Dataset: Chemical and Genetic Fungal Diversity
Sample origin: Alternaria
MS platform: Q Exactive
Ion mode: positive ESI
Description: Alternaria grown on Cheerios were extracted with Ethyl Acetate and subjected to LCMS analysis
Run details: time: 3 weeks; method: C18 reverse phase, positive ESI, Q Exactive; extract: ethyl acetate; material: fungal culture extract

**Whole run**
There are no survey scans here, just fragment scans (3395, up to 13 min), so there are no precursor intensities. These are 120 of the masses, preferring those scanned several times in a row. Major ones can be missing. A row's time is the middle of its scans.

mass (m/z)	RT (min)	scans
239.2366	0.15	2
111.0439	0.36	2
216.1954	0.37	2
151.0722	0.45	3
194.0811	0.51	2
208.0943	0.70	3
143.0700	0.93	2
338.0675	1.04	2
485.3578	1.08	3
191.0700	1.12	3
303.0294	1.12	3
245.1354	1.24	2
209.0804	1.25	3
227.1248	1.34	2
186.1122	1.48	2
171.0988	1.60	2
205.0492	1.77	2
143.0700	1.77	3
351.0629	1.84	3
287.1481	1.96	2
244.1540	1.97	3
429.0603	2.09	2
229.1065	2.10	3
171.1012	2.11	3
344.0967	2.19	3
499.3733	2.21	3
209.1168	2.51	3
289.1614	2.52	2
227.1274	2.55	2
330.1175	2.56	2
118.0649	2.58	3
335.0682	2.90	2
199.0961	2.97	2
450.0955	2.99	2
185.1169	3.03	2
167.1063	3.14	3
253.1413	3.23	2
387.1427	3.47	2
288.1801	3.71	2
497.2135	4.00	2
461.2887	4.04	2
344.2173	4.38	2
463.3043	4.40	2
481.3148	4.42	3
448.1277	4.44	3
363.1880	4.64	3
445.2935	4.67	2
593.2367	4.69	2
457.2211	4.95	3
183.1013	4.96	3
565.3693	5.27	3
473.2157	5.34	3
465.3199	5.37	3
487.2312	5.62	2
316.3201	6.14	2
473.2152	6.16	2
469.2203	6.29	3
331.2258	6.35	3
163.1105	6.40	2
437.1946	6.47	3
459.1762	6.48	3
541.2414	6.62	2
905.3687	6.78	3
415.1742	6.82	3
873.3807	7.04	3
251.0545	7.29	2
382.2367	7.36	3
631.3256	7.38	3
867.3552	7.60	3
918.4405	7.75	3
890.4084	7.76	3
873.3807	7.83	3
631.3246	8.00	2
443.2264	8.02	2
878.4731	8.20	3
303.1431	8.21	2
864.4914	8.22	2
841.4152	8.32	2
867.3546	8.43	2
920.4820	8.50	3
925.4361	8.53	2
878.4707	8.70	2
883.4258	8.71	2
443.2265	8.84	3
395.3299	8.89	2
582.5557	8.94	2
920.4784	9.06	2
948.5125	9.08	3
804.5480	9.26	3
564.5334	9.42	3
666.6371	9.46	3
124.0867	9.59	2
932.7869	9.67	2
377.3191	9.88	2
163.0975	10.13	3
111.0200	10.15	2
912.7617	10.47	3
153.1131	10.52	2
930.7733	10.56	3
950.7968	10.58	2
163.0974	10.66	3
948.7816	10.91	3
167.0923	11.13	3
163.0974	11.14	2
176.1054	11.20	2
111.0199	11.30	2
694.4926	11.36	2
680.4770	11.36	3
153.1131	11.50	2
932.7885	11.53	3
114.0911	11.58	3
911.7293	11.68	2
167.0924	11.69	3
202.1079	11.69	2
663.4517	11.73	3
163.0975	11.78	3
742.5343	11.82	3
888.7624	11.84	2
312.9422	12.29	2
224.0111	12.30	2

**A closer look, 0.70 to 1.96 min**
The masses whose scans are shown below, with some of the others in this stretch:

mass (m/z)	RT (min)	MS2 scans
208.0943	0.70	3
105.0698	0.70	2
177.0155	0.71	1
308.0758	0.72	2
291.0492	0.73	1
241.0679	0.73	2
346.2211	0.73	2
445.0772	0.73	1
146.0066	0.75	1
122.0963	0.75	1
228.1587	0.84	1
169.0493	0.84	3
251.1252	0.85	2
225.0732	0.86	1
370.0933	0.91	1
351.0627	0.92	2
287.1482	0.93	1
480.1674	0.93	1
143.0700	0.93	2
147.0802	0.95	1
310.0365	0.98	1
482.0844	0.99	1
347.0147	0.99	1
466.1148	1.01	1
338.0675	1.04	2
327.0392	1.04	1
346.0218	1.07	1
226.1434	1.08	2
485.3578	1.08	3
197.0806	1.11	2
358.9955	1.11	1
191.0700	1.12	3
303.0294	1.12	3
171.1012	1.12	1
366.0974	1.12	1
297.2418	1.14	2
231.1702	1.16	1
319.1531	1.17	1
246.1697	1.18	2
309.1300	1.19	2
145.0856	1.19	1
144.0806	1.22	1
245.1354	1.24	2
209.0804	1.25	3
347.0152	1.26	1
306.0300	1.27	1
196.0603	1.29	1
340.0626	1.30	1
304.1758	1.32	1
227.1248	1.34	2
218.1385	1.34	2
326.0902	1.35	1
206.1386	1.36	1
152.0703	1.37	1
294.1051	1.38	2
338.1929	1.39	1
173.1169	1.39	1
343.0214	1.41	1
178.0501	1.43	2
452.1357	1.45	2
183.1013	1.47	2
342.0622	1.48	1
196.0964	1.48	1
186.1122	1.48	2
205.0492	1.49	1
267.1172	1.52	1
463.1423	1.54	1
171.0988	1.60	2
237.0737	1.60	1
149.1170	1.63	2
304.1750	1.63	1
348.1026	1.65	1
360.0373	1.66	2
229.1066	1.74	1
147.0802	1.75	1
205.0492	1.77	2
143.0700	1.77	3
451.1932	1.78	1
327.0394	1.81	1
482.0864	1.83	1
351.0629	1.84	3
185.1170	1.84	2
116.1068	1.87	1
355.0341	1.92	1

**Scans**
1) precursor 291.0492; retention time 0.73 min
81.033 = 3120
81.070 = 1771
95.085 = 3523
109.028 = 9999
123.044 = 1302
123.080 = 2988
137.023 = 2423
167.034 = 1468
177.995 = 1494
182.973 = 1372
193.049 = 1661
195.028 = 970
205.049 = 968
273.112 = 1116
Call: The ion is C14H11O7+.
Assigned peaks:
  81.033 C5H5O+
  109.028 C6H5O2+
  123.044 C7H7O2+
  137.023 C7H5O3+
  167.034 C8H7O4+
  193.049 C10H9O4+ loss of C4H2O3
  195.028 C9H7O5+ loss of C5H4O2
  205.049 C11H9O4+ loss of C3H2O3

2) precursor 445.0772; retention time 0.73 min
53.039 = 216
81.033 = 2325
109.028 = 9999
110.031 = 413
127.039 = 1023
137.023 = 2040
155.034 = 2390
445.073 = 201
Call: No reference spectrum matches. Formula candidates: C12H22N4O10PS+, score 0.36; C18H21O11S+, score 0.14. Low-mass fragments fit 155.034 C7H7O4+, 127.039 C6H7O3+, 109.028 C6H5O2+, 81.033 C5H5O+.

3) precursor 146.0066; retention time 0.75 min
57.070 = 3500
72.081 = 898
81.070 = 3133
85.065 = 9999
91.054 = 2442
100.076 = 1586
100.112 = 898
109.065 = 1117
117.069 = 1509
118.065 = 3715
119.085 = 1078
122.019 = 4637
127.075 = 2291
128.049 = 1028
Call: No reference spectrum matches. Formula: undetermined.

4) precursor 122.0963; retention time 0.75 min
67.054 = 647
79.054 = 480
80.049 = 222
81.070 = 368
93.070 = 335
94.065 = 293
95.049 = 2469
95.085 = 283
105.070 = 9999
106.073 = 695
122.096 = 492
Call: The ion is C8H12N+.
Assigned peaks:
  67.054 C5H7+ loss of C3H5N
  79.054 C6H7+ loss of C2H5N
  105.070 C8H9+ loss of NH3
  122.096 C8H12N+ (precursor)

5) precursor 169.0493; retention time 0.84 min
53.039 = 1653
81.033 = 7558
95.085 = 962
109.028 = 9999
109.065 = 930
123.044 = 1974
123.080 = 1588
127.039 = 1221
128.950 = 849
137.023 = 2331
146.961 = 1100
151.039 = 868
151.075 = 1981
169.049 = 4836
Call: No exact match. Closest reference: Vanylglycol, COc1cc(C(O)CO)ccc1O ([M+H-H2O]+ 167.0703), shifted by +1.9793 (+O -CH2). (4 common, 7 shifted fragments) That gives C8H9O4+. The link is tentative.
Assigned peaks:
  53.039 C4H5+
  81.033 C5H5O+ loss of C3H4O3
  109.028 C6H5O2+ loss of C2H4O2
  123.044 C7H7O2+ loss of CH2O2
  127.039 C6H7O3+ loss of C2H2O
  137.023 C7H5O3+ loss of CH4O
  151.039 C8H7O3+ loss of H2O
  169.049 C8H9O4+ (precursor)

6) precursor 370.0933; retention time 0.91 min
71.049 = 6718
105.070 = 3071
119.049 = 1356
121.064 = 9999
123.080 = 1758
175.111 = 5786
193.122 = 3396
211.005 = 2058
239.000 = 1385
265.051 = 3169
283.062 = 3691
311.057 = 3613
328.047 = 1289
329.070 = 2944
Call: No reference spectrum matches. Formula: undetermined. Mass differences fit C3H6 to 328.047. Low-mass fragments fit 123.080 C8H11O+, 121.064 C8H9O+, 105.070 C8H9+, 71.049 C4H7O+.

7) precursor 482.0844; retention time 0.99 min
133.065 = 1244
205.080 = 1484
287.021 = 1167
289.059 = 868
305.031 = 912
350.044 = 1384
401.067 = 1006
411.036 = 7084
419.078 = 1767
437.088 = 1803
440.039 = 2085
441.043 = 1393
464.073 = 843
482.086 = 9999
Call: The ion is best explained as C20H13FN7O7+.
Assigned peaks:
  419.078 C19H10FN7O4+•
  437.088 C19H12FN7O5+•
  464.073 C20H11FN7O6+ loss of H2O
  482.086 C20H13FN7O7+ (precursor)

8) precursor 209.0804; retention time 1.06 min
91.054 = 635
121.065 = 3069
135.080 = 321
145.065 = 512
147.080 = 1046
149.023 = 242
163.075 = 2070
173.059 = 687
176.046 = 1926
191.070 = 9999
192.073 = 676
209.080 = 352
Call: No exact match. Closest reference: 1-[4-hydroxy-3-(2-hydroxyethyl)phenyl]ethanone, CC(=O)c1ccc(O)c(CCO)c1 ([M+H]+ 181.0859), shifted by +27.9949 (+CO). 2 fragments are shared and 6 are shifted. So [M+H]+ of C11H12O4. The formula is firmer than the structure.
Assigned peaks:
  91.054 C7H7+
  121.065 C8H9O+ loss of C3H4O3
  135.080 C9H11O+ loss of C2H2O3
  145.065 C10H9O+ loss of CH2O2 + H2O
  163.075 C10H11O2+ loss of CH2O2
  173.059 C11H9O2+ loss of 2 H2O
  176.046 C10H8O3+•
  191.070 C11H11O3+ loss of H2O
  209.080 C11H13O4+ (precursor)

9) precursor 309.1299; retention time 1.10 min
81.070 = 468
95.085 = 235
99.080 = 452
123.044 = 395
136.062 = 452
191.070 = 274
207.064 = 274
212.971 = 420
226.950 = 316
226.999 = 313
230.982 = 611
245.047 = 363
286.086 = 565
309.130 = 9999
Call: Best ion formula, uncertain: C14H22NaO6+. This scan alone may not settle the call.

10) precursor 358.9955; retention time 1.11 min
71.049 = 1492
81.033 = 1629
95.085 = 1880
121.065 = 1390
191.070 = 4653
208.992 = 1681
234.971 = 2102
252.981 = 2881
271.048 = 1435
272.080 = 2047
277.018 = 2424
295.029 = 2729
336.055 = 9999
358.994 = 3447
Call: Likely formula C12H14Cl2N2O4 ([M+K]+, ion C12H14Cl2KN2O4+). Class: Benzene and substituted derivatives. This ion alone may not settle the call.
Assigned peaks:
  71.049 C4H7O+
  81.033 C5H5O+
  95.085 C7H11+
  121.065 C8H9O+
  191.070 C11H11O3+
  208.992 C11H7Cl2+
  252.981 C12H7Cl2O2+
  358.994 C12H14Cl2KN2O4+ (precursor)

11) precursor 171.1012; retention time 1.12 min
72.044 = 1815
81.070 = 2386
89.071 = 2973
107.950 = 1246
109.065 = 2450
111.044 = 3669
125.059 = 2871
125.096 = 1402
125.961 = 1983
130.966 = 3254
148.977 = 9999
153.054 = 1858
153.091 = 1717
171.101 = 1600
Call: Likely formula C9H14O3 ([M+H]+, ion C9H15O3+).

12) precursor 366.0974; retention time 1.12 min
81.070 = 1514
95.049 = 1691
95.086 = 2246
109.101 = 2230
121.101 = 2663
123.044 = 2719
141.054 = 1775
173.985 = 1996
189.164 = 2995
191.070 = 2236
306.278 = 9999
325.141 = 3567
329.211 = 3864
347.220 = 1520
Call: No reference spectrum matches. Formula: undetermined. Low-mass fragments fit 141.054 C7H9O3+, 123.044 C7H7O2+, 109.101 C8H13+, 95.086 C7H11+, 95.049 C6H7O+, 81.070 C6H9+.

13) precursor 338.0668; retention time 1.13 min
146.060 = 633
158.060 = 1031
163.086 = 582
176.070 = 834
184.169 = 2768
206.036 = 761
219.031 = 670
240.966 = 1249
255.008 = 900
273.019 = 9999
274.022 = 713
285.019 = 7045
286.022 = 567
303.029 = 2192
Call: Elutes with scan 10, and together they fit one molecule, C12H14Cl2N2O4, as [M+K]+ there and [M+NH4]+ here. That would make the ion C12H18Cl2N3O4+.
Chance of each structure for C12H14Cl2N2O4 [M+NH4]+:
  NC(=O)c1ccc(C(O)C(CO)NC(=O)C(Cl)Cl)cc1, p=18%
  O=CNc1ccc(C(O)C(CO)NC(=O)C(Cl)Cl)cc1 (in silico), p=12%
  not listed, p=70%
Assigned peaks:
  146.060 C9H8NO+
  158.060 C10H8NO+
  163.086 C9H11N2O+
  176.070 C10H10NO2+
  206.036 C11H9ClNO+
  219.031 C11H8ClN2O+
  255.008 C11H9Cl2N2O+
  273.019 C11H11Cl2N2O2+
  285.019 C12H11Cl2N2O2+ loss of 2 H2O + NH3
  303.029 C12H13Cl2N2O3+ loss of H2O + NH3

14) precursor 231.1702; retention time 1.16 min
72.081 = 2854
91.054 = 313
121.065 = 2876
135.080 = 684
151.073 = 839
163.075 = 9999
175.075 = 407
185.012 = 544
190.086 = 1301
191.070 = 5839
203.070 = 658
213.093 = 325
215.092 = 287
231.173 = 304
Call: The ion is C11H23N2O3+. Much of the strong signal is not assigned to this ion.

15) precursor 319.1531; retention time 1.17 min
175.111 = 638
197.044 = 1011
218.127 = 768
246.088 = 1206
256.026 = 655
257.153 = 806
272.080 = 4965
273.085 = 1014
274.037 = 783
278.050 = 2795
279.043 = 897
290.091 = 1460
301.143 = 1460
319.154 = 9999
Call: The ion is C18H23O5+. This scan alone may not settle the call.

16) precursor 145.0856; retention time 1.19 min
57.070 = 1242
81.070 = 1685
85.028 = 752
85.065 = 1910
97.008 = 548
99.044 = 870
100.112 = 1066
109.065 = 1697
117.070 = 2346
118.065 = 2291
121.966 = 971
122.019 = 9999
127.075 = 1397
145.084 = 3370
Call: Likely formula C7H12O3 ([M+H]+, ion C7H13O3+).

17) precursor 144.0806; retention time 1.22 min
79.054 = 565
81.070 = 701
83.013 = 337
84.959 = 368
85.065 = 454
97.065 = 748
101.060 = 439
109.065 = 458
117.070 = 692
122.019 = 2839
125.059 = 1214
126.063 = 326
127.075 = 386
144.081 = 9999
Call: Best ion formula, uncertain: C10H10N+.

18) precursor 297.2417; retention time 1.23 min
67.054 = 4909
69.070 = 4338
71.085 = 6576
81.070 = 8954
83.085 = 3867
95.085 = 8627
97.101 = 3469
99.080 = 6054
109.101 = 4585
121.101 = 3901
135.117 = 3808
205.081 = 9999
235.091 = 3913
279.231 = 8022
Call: The ion is C18H33O3+.
Assigned peaks:
  67.054 C5H7+
  69.070 C5H9+
  71.085 C5H11+
  81.070 C6H9+
  83.085 C6H11+
  95.085 C7H11+
  97.101 C7H13+
  99.080 C6H11O+
  109.101 C8H13+
  135.117 C10H15+
  279.231 C18H31O2+ loss of H2O

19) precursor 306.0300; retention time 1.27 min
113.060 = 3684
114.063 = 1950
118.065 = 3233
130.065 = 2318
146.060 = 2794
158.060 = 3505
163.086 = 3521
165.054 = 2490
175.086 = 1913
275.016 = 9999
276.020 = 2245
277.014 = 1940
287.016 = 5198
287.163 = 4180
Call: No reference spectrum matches. Formula: undetermined.

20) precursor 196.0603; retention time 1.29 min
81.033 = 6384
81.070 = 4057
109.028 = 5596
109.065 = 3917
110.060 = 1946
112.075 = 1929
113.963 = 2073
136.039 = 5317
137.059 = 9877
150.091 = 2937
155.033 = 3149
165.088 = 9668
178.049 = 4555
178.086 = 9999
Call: The ion is C9H10NO4+.
Assigned peaks:
  81.033 C5H5O+
  81.070 C6H9+
  109.028 C6H5O2+ loss of C3H5NO2
  109.065 C7H9O+ loss of C2HNO3
  110.060 C6H8NO+ loss of C3H2O3
  112.075 C6H10NO+ loss of C3O3
  136.039 C7H6NO2+ loss of C2H4O2
  137.059 C8H9O2+ loss of CHNO2
  155.033 C7H7O4+ loss of C2H3N
  178.049 C9H8NO3+ loss of H2O

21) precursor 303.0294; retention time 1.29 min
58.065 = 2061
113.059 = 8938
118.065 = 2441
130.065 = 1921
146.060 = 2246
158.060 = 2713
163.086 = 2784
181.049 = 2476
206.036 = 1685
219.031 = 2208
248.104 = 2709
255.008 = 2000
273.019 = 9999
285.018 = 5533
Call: Likely formula C12H12Cl2N2O3 ([M+H]+, ion C12H13Cl2N2O3+).
Assigned peaks:
  58.065 C3H8N+
  113.059 C6H9O2+
  118.065 C8H8N+
  130.065 C9H8N+
  146.060 C9H8NO+
  158.060 C10H8NO+
  163.086 C9H11N2O+
  206.036 C11H9ClNO+ loss of CH4ClNO2
  219.031 C11H8ClN2O+
  255.008 C11H9Cl2N2O+ loss of CH4O2
  273.019 C11H11Cl2N2O2+ loss of CH2O
  285.018 C12H11Cl2N2O2+ loss of H2O

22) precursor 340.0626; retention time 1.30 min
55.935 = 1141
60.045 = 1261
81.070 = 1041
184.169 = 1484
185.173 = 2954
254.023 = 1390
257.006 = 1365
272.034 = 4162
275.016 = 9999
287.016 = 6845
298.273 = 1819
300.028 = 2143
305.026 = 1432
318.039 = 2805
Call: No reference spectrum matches. Formula candidates: C18H14NO4S+, score 0.24. Mass differences fit H2O + NH3 to 305.026. Low-mass fragments fit 81.070 C6H9+, 60.045 C2H6NO+.

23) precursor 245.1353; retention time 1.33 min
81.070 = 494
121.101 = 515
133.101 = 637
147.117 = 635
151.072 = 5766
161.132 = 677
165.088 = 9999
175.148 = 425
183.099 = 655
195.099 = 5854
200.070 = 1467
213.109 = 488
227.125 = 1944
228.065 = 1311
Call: Best ion formula, uncertain: C8H17N6O3+.
Assigned peaks:
  165.088 C6H9N6+
  183.099 C6H11N6O+ loss of C2H6O2
  195.099 C7H11N6O+
  213.109 C7H13N6O2+ loss of CH4O
  227.125 C8H15N6O2+ loss of H2O

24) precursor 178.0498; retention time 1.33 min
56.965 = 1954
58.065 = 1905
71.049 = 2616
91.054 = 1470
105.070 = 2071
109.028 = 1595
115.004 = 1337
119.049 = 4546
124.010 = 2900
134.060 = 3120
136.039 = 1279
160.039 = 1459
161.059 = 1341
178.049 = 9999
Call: Best ion formula, uncertain: C9H8NO3+. This scan alone may not settle the call.

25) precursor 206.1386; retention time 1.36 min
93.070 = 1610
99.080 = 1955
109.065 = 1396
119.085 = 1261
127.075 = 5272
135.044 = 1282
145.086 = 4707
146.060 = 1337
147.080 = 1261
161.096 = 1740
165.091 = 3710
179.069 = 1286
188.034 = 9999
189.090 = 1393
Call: Likely formula C9H16O4 ([M+NH4]+, ion C9H20NO4+).

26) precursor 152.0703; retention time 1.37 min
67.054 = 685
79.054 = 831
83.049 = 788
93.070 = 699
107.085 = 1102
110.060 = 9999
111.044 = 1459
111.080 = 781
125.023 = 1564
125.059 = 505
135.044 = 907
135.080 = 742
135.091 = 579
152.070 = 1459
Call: Tentatively Acetaminophen, CC(=O)Nc1ccc(O)cc1 (C8H9NO2, [M+H]+).
Chance of each structure for C8H9NO2 [M+H]+:
  Acetaminophen, CC(=O)Nc1ccc(O)cc1, p=51%
  3-Acetamidophenol, CC(=O)Nc1cccc(O)c1, p=13%
  N-(6-oxocyclohexa-1,4-dien-1-yl)acetamide, CC(=O)NC1=CCC=CC1=O, p=3%
  not listed, p=33%
Assigned peaks:
  67.054 C5H7+ loss of C3H3NO2
  79.054 C6H7+ loss of C2H3NO2
  83.049 C5H7O+ loss of C3H3NO
  93.070 C7H9+ loss of CHNO2
  110.060 C6H8NO+ loss of C2H2O
  111.044 C6H7O2+ loss of C2H3N
  125.059 C7H9O2+ loss of HCN
  135.044 C8H7O2+ loss of NH3
  152.070 C8H10NO2+ (precursor)

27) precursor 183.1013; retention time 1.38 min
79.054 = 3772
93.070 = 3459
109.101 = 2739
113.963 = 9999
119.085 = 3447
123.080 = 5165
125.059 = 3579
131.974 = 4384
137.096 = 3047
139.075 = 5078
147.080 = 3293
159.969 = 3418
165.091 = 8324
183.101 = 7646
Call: Likely formula C10H14O3 ([M+H]+, ion C10H15O3+).
Assigned peaks:
  79.054 C6H7+
  93.070 C7H9+ loss of C3H6O3
  109.101 C8H13+ loss of C2H2O3
  119.085 C9H11+ loss of CH2O2 + H2O
  123.080 C8H11O+ loss of C2H4O2
  125.059 C7H9O2+ loss of C3H6O
  137.096 C9H13O+ loss of CH2O2
  139.075 C8H11O2+ loss of C2H4O
  147.080 C10H11O+ loss of 2 H2O
  165.091 C10H13O2+ loss of H2O
  183.101 C10H15O3+ (precursor)

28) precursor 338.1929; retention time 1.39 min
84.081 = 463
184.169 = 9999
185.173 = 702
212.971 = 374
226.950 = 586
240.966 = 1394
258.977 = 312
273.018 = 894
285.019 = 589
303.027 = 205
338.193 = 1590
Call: Likely formula C16H29NO5 ([M+Na]+, ion C16H29NNaO5+). This ion alone may not settle the call.
Assigned peaks:
  84.081 C5H10N+
  184.169 C11H22NO+
  338.193 C16H29NNaO5+ (precursor)

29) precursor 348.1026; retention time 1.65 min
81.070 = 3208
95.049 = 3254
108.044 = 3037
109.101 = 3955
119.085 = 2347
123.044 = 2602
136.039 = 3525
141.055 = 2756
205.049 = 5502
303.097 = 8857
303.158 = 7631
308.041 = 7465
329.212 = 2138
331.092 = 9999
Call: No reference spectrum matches. Formula: undetermined. Low-mass fragments fit 141.055 C7H9O3+, 123.044 C7H7O2+, 119.085 C9H11+, 109.101 C8H13+, 108.044 C6H6NO+, 95.049 C6H7O+, 81.070 C6H9+.

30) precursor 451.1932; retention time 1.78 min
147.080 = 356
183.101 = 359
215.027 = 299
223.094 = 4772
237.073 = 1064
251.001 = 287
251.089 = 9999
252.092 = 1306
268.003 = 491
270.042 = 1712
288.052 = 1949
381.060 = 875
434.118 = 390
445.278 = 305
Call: Likely formula C21H32O9 ([M+Na]+, ion C21H32NaO9+).
Assigned peaks:
  223.094 C10H16NaO4+
  237.073 C10H14NaO5+
  251.089 C11H16NaO5+

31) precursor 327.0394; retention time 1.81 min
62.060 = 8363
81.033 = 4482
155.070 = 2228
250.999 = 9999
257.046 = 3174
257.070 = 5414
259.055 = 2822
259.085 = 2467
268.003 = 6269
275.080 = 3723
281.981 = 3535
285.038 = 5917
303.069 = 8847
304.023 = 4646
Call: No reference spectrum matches. Formula: undetermined. Mass differences fit C2H7N to 281.981. Low-mass fragments fit 155.070 C8H11O3+, 81.033 C5H5O+, 62.060 C2H8NO+.

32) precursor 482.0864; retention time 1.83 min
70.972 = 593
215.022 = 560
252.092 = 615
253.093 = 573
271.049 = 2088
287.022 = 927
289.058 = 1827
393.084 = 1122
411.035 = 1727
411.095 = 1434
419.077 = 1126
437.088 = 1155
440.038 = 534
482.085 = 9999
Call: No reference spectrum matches. Formula: undetermined.

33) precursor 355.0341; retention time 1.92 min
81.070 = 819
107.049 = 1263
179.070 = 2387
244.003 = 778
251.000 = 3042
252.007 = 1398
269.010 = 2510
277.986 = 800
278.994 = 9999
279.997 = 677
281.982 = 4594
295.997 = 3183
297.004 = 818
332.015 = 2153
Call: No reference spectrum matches. Formula: undetermined. Low-mass fragments fit 107.049 C7H7O+, 81.070 C6H9+.

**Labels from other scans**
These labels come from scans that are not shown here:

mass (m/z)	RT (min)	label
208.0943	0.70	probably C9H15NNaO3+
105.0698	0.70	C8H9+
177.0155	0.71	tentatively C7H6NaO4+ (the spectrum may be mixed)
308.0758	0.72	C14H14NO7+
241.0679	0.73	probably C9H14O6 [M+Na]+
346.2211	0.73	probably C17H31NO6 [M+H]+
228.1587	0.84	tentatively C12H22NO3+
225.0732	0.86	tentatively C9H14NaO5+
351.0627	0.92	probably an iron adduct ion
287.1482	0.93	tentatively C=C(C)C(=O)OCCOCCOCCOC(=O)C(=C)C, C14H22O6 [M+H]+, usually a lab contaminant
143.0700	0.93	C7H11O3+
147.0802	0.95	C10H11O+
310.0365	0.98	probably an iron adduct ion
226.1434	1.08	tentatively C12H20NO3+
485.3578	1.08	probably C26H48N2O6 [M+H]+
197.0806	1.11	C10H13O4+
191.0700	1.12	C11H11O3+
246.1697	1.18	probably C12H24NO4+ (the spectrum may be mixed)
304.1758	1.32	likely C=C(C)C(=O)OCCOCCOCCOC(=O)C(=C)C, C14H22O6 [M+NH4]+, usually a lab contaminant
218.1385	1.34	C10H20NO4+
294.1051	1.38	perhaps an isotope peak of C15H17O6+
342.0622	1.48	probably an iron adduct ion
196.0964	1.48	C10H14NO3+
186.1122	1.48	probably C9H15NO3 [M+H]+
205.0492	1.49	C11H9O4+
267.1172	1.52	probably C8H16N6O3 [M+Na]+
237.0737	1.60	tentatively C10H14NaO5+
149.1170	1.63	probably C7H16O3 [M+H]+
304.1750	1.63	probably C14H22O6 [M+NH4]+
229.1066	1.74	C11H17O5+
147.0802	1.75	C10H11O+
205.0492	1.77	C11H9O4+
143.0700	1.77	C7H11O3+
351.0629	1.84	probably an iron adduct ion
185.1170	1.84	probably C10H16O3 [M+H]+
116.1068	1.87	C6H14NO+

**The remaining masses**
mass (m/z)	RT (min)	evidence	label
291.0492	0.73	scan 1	C14H11O7+
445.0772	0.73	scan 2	unknown
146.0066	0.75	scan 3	unknown
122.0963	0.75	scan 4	C8H12N+
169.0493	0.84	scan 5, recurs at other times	C8H9O4+ (perhaps background, or a peak's tail)
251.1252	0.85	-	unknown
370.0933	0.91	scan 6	unknown
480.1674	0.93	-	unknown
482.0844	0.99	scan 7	C20H13FN7O7+
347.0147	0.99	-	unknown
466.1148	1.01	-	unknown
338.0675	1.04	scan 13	probably C12H14Cl2N2O4 [M+NH4]+
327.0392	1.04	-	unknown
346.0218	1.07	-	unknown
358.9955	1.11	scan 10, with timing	probably [M+K]+ of the molecule that gives 338.0675 (C12H14Cl2N2O4)
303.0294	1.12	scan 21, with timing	probably [M+H-H2O]+ of the molecule that gives 338.0675 (C12H14Cl2N2O4)
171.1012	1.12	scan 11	probably C9H14O3 [M+H]+
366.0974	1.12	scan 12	unknown
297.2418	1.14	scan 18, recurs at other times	C18H33O3+ (perhaps background, or a peak's tail)
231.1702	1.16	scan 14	probably C11H23N2O3+ (the spectrum may be mixed)
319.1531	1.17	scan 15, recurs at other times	probably C18H23O5+ (perhaps background, or a peak's tail)
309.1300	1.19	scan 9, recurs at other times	tentatively C14H22NaO6+ (perhaps background, or a peak's tail)
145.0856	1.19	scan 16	probably C7H12O3 [M+H]+
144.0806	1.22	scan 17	tentatively C10H10N+
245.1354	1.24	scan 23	tentatively C8H17N6O3+
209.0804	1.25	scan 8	probably C11H12O4 [M+H]+
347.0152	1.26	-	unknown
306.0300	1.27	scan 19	unknown
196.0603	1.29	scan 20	C9H10NO4+
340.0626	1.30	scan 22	unknown
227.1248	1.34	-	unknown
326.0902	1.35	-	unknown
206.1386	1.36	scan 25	probably C9H16O4 [M+NH4]+
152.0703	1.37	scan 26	tentatively Acetaminophen, C8H9NO2 [M+H]+
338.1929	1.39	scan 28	probably C16H29NO5 [M+Na]+
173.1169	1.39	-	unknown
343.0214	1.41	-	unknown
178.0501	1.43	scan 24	tentatively C9H8NO3+
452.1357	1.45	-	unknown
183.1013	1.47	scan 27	probably C10H14O3 [M+H]+
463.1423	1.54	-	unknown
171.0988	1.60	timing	probably [M+Na]+ of the molecule that gives 149.1170 (C7H16O3)
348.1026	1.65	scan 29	unknown
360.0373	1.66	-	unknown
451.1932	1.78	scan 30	probably C21H32O9 [M+Na]+
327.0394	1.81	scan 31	unknown
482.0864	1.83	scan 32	unknown
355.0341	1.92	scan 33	unknown

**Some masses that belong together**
- At 1.04 min, 3 masses probably come from one molecule, C12H14Cl2N2O4: 338.0675 [M+NH4]+, 358.9955 [M+K]+ and 303.0294 [M+H-H2O]+.
- At 1.63 min, 2 masses probably come from one molecule, C7H16O3: 149.1170 [M+H]+ and 171.0988 [M+Na]+.